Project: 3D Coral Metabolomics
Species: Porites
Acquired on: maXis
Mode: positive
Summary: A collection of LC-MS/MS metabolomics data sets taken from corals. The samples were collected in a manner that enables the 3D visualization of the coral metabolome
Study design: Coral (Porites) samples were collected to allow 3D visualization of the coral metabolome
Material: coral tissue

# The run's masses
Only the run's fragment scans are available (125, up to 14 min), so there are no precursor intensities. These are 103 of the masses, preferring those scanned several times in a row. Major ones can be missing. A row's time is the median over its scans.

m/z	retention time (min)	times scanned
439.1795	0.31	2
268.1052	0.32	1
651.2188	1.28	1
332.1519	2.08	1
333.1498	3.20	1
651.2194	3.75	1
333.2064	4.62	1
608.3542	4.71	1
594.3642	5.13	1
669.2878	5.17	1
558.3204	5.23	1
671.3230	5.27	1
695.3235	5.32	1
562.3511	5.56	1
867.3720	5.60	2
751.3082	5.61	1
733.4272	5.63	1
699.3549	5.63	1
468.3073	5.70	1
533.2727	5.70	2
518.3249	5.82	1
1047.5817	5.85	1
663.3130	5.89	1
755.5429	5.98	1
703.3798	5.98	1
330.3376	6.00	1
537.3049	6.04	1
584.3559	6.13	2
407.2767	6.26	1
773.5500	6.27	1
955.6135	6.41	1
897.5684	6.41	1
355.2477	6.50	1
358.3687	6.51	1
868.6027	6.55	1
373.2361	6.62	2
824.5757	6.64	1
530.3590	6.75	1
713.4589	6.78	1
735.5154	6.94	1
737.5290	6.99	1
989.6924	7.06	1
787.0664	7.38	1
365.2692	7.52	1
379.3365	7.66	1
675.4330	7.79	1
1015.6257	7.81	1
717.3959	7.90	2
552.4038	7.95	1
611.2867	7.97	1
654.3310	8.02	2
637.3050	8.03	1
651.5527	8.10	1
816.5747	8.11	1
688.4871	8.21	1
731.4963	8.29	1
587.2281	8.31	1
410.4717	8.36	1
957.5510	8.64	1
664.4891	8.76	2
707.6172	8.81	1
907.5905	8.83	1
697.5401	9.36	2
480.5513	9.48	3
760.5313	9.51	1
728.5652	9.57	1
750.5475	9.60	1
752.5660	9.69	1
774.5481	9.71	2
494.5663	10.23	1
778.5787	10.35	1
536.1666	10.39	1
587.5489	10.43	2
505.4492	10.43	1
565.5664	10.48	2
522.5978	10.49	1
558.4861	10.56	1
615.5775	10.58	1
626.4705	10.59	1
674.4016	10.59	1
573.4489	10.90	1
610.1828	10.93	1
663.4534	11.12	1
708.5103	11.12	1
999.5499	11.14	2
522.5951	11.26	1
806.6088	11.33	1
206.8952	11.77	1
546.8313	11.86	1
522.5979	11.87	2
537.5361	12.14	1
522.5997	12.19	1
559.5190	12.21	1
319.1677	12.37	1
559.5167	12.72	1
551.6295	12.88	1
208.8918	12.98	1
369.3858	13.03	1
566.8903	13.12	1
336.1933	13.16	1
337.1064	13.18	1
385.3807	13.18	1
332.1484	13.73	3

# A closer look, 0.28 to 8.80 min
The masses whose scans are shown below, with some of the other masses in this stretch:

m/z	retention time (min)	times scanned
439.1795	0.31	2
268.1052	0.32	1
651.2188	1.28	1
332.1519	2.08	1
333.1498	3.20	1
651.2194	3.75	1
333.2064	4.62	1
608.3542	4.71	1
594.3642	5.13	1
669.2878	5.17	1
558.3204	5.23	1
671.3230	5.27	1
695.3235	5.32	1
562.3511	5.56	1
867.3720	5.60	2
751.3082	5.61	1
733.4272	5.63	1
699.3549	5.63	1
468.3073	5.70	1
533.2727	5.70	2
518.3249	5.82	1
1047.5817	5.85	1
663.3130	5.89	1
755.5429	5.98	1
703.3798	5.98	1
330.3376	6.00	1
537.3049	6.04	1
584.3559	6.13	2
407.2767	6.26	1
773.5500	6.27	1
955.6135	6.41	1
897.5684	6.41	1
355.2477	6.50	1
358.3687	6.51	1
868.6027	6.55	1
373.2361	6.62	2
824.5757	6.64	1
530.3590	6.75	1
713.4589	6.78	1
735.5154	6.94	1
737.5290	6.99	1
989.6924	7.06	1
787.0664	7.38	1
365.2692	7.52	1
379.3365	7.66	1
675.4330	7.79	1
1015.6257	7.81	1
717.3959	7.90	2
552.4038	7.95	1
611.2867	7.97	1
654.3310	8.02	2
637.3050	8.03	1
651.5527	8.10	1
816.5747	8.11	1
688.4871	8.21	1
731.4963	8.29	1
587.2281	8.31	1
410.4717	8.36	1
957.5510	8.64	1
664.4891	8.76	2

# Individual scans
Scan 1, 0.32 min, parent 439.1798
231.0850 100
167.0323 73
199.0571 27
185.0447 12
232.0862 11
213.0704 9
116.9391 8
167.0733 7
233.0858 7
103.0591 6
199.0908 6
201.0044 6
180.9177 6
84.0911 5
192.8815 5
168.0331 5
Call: Tentative formulas, best first: C23H27N4O3S+, score 0.18.

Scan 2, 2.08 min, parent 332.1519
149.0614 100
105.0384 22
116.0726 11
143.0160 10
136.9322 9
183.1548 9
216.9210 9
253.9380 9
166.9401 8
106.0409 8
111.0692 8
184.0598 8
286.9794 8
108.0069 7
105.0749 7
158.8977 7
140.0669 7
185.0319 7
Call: Tentative composition C18H22NO5+. This scan alone may not settle the call. Some main peaks are unassigned, so the spectrum may be mixed.

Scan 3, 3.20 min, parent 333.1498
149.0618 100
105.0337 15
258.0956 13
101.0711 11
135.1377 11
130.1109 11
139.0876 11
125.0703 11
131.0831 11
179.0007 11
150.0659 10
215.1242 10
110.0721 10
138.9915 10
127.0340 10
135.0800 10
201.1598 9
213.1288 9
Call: Fragments with one fitting formula: 139.0876 C7H11N2O+, 101.0711 C4H9N2O+.

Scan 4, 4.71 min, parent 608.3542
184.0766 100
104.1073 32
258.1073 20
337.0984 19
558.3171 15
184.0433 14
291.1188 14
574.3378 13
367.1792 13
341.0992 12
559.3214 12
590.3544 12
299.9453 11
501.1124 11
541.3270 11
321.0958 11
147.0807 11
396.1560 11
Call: Fragments with one fitting formula: 104.1073 C5H14NO+. Often a marker: 104.1073 (choline); isomers are possible.

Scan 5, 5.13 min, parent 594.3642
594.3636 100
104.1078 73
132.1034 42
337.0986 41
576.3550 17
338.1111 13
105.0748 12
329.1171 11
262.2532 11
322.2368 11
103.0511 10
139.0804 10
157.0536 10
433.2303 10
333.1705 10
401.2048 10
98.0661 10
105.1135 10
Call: Losses from the precursor: H2O to 576.3550. Fragments with one fitting formula: 104.1078 C5H14NO+. Often a marker: 104.1078 (choline); isomers are possible.

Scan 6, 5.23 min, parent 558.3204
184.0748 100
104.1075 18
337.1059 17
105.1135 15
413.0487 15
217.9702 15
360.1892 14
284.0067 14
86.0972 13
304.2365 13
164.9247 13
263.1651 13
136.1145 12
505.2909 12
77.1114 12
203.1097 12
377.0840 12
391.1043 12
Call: C28H49NO8P+; most likely C28H48NO8P as [M+H]+. No structure assigned.
Peak formulas, by exact mass: m/z 86.0972 C5H12N+; m/z 104.1075 C5H14NO+; m/z 263.1651 C16H23O3+; m/z 337.1059 C13H22O8P+; m/z 505.2909 C25H46O8P+ (loss of C3H3N)

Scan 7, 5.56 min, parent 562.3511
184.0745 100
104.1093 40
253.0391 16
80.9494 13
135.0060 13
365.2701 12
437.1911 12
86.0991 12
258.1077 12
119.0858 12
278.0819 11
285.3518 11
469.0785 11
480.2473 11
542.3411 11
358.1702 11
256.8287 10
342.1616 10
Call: Tentative composition C28H53NO8P+.

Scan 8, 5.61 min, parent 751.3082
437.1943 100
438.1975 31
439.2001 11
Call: Tentative formulas, best first: C40H51N2O8S2+, score 0.22.

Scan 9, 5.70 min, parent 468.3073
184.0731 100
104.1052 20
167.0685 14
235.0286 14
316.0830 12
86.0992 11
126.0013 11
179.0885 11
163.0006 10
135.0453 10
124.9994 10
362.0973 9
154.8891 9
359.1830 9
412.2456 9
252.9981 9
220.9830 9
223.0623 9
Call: The ion is C22H47NO7P+. Class: Glycerophospholipids.
Peak formulas, by exact mass: m/z 124.9994 C2H6O4P+; m/z 135.0453 C8H7O2+; m/z 163.0006 CH8O7P+; m/z 184.0731 C5H15NO4P+; m/z 412.2456 C18H39NO7P+ (loss of C4H8)

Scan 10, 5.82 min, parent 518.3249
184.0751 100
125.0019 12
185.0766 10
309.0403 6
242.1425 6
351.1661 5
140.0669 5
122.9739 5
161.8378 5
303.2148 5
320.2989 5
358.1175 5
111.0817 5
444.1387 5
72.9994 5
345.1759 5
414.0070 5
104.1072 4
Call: LPC 18:3, C26H48NO7P, [M+H]+; lysophosphatidylcholine by its class-specific fragments. Double-bond position and branching are not determined.
Peak formulas, by exact mass: m/z 104.1072 C5H14NO+; m/z 111.0817 C7H11O+; m/z 184.0751 C12H10NO+

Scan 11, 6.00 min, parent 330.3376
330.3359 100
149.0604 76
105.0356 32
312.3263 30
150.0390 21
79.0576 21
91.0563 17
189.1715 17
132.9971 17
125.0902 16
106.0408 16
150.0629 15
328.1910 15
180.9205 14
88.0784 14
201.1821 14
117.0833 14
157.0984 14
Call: Tentative composition C20H44NO2+.

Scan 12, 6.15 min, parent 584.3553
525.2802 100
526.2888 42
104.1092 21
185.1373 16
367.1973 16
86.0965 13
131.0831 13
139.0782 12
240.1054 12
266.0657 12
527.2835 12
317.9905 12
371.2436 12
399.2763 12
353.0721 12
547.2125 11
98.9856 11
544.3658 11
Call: Losses from the precursor: C3H9N to 525.2802. Fragments with one fitting formula: 86.0965 C5H12N+.

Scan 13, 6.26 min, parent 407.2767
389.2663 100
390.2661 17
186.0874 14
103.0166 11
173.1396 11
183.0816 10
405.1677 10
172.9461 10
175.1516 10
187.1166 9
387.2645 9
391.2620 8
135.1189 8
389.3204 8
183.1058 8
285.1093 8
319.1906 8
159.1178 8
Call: Losses from the precursor: H2O to 389.2663. Fragments with one fitting formula: 159.1178 C12H15+.

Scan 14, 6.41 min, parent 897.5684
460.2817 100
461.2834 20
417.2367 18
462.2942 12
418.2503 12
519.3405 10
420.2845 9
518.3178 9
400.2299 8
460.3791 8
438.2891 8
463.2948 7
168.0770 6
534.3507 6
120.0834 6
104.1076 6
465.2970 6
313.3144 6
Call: Tentative composition C42H88N2NaO12P2+. Another ion of the same compound would help confirm this.
Peak formulas, by exact mass: m/z 104.1076 C5H14NO+

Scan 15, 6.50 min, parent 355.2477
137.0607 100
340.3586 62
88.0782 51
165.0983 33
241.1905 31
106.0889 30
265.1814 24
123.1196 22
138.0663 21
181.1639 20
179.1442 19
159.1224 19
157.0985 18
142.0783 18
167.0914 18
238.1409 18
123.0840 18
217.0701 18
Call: Tentative composition C20H35O5+. Some main peaks are unassigned, so the spectrum may be mixed.

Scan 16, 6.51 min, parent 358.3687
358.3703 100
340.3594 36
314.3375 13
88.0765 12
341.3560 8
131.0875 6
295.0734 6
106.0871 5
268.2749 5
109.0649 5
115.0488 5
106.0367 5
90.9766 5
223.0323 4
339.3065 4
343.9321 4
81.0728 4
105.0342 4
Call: Tentative composition C22H48NO2+.

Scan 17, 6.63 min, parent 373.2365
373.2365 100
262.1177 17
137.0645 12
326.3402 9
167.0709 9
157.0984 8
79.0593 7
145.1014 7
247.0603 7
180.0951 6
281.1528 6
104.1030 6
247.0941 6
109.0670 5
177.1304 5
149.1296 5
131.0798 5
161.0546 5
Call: Tentative composition C23H33O4+.

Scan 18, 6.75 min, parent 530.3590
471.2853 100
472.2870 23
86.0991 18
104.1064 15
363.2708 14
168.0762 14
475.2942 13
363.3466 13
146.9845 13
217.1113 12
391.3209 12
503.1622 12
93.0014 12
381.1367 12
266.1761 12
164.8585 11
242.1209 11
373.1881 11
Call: Losses from the precursor: C3H9N to 471.2853. Fragments with one fitting formula: 104.1064 C5H14NO+.

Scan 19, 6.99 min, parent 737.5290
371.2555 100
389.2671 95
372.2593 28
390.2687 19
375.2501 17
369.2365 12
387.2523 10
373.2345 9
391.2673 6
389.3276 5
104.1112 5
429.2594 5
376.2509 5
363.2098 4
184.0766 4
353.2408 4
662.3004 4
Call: Tentative formulas, best first: C41H73N2O9+, score 0.09.

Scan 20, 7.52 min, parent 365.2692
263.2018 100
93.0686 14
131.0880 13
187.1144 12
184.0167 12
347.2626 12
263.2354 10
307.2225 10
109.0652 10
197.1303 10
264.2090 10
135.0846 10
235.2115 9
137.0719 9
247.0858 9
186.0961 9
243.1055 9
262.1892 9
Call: The ion is C22H37O4+.
Peak formulas, by exact mass: m/z 93.0686 C7H9+; m/z 109.0652 C7H9O+; m/z 263.2018 C17H27O2+ (loss of C5H10O2); m/z 263.2354 C18H31O+ (loss of C4H6O3)
Candidates, with the chance of each: 0.10 misoprostol, CCCCC(C)(O)CC=CC1C(O)CC(=O)C1CCCCCCC(=O)OC as [M+H-H2O]+; 0.07 CCCCC(C)(O)CC=CC1C=CC(=O)C1CCCCCCC(=O)OC as [M+H]+; 0.03 CCCCC(C)(O)CC=CC1=C(CCCCCCC(=O)OC)C(=O)CC1 as [M+H]+; 0.80 none of these

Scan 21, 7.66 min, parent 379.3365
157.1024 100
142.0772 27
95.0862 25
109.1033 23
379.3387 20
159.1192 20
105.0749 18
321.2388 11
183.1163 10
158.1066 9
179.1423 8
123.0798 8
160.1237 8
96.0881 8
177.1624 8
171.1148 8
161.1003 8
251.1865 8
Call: Tentative formulas, best first: C28H43+, score 0.70. Under C28H43+: fragment formulas: 183.1163 C14H15+, 177.1624 C13H21+, 157.1024 C12H13+, 95.0862 C7H11+.

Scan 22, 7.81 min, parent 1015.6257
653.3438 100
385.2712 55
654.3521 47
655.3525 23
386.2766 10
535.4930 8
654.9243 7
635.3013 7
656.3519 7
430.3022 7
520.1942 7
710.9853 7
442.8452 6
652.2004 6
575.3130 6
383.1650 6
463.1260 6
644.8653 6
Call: Tentatively the lipid PI 48:10 (C57H91O13P, [M+H]+).
Peak formulas, by exact mass: m/z 575.3130 C32H48O7P+; m/z 653.3438 C34H54O10P+

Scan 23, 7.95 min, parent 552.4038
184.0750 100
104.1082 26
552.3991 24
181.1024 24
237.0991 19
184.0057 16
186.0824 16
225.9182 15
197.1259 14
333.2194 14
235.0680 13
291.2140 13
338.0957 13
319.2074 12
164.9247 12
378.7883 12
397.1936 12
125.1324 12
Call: Lipid: LPC 20:0 (C28H58NO7P, [M+H]+).
Peak formulas, by exact mass: m/z 104.1082 C5H14NO+; m/z 125.1324 C9H17+; m/z 181.1024 C14H13+; m/z 184.0750 C12H10NO+; m/z 333.2194 C17H34O4P+; m/z 552.3991 C28H59NO7P+ precursor

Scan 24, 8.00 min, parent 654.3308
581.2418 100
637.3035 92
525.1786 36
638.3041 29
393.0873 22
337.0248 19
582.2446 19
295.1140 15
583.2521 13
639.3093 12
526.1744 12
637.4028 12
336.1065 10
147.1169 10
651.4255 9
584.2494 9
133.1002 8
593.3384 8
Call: Tentative composition C33H54NO8P2+. This spectrum alone may not be enough to confirm it.
Peak formulas, by exact mass: m/z 133.1002 C10H13+; m/z 147.1169 C11H15+; m/z 295.1140 C22H15O+; m/z 393.0873 C15H23O8P2+; m/z 525.1786 C25H35O8P2+ (loss of C8H19N); m/z 526.1744 C24H34NO8P2+ (loss of C9H20); m/z 581.2418 C29H43O8P2+ (loss of C4H11N); m/z 584.2494 C28H44NO8P2+ (loss of C5H10); m/z 637.3035 C33H51O8P2+ (loss of NH3)
Candidates for C33H50O8P2 [M+NH4]+, with the chance of each: 0.34 CC(C)(C)c1ccc(OP2(=O)OCC3(CO2)COP(=O)(Oc2ccc(C(C)(C)C)cc2C(C)(C)C)OC3)c(C(C)(C)C)c1; 0.66 none of these

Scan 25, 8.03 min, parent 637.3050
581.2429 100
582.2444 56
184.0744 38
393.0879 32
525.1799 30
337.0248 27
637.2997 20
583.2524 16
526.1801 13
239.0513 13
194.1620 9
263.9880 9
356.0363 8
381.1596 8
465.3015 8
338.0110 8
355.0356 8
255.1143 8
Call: Losses from the precursor: C4H8 to 581.2429.

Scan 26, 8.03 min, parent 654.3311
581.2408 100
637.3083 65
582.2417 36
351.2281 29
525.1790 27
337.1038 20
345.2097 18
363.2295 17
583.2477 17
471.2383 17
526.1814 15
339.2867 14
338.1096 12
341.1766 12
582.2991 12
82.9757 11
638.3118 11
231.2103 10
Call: Tentative composition C33H54NO8P2+. This spectrum alone may not be enough to confirm it.
Peak formulas, by exact mass: m/z 231.2103 C17H27+; m/z 339.2867 C21H39O3+; m/z 351.2281 C17H36O5P+; m/z 525.1790 C25H35O8P2+ (loss of C8H19N); m/z 581.2408 C29H43O8P2+ (loss of C4H11N); m/z 637.3083 C33H51O8P2+ (loss of NH3)

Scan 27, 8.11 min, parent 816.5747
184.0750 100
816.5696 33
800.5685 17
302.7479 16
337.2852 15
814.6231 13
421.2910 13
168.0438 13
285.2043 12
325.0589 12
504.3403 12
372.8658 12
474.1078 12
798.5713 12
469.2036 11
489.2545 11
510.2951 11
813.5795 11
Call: Tentatively the lipid PC 36:3;O2 (C44H82NO10P, [M+H]+).
Peak formulas, by exact mass: m/z 168.0438 C11H6NO+; m/z 184.0750 C12H10NO+; m/z 285.2043 C16H29O4+; m/z 337.2852 C18H42O3P+; m/z 421.2910 C32H37+; m/z 816.5696 C44H83NO10P+ precursor

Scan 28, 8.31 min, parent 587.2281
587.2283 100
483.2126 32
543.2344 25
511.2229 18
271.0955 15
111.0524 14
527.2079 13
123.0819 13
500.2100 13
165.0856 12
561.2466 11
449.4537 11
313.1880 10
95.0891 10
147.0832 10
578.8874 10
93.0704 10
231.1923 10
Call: Losses from the precursor: C2H4O2 to 527.2079. Fragments with one fitting formula: 93.0704 C7H9+.

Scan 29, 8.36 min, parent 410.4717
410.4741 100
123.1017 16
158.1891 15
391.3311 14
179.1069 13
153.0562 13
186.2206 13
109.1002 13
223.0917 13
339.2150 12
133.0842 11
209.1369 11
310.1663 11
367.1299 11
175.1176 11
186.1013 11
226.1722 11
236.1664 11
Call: Tentative composition C28H60N+. Some main peaks are unassigned, so the spectrum may be mixed.

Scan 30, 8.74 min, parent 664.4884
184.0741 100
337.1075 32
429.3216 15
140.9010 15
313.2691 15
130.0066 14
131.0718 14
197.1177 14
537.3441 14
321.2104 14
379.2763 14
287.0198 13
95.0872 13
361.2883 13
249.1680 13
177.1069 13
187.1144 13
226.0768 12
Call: Level 3: PC 27:0 | C35H70NO8P | [M+H]+. Sum composition; the individual chains are not resolved.
Peak formulas, by exact mass: m/z 184.0741 C5H15NO4P+; m/z 197.1177 C11H17O3+; m/z 249.1680 C12H25O5+

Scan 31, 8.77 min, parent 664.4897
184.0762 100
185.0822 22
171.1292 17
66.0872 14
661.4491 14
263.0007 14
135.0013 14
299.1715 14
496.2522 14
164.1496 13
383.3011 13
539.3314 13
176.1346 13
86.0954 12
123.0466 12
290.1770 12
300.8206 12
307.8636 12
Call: Probably PC 27:0, C35H70NO8P, as [M+H]+.

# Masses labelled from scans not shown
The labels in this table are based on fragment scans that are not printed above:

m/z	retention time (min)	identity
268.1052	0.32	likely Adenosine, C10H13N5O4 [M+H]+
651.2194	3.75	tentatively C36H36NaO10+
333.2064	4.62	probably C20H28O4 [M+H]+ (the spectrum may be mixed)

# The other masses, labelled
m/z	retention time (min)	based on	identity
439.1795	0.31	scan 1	unknown
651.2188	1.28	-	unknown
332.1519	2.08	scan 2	tentatively C18H22NO5+ (the spectrum may be mixed)
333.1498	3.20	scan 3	unknown
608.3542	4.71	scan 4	unknown
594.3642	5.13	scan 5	unknown
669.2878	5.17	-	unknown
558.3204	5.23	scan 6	probably C28H48NO8P [M+H]+
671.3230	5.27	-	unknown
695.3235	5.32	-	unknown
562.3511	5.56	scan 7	tentatively C28H53NO8P+
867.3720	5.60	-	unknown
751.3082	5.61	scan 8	unknown
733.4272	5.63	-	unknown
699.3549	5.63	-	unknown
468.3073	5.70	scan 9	C22H47NO7P+
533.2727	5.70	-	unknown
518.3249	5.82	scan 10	LPC 18:3, C26H48NO7P [M+H]+
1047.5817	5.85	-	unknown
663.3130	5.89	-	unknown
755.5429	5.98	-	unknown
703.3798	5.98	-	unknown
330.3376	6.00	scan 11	tentatively C20H44NO2+
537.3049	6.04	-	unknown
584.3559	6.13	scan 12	unknown
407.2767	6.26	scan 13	unknown
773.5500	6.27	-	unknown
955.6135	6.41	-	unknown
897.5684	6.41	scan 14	tentatively C42H88N2NaO12P2+
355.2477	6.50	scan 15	tentatively C20H35O5+ (the spectrum may be mixed)
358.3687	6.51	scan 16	tentatively C22H48NO2+
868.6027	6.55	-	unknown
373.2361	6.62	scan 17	tentatively C23H33O4+
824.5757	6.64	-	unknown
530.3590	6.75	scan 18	unknown
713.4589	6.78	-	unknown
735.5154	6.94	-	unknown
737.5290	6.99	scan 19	unknown
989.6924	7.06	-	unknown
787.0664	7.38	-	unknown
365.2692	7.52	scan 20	C22H37O4+
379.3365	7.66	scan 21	unknown
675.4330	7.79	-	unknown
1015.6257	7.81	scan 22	tentatively PI 48:10, C57H91O13P [M+H]+
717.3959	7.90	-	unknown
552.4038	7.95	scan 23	LPC 20:0, C28H58NO7P [M+H]+
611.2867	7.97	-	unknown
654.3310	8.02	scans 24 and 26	tentatively C33H54NO8P2+
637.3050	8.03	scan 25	unknown
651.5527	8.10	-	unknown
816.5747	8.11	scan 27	tentatively PC 36:3;O2, C44H82NO10P [M+H]+
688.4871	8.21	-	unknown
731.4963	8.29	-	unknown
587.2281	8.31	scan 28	unknown
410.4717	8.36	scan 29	tentatively C28H60N+ (the spectrum may be mixed)
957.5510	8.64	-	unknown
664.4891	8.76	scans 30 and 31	PC 27:0, C35H70NO8P [M+H]+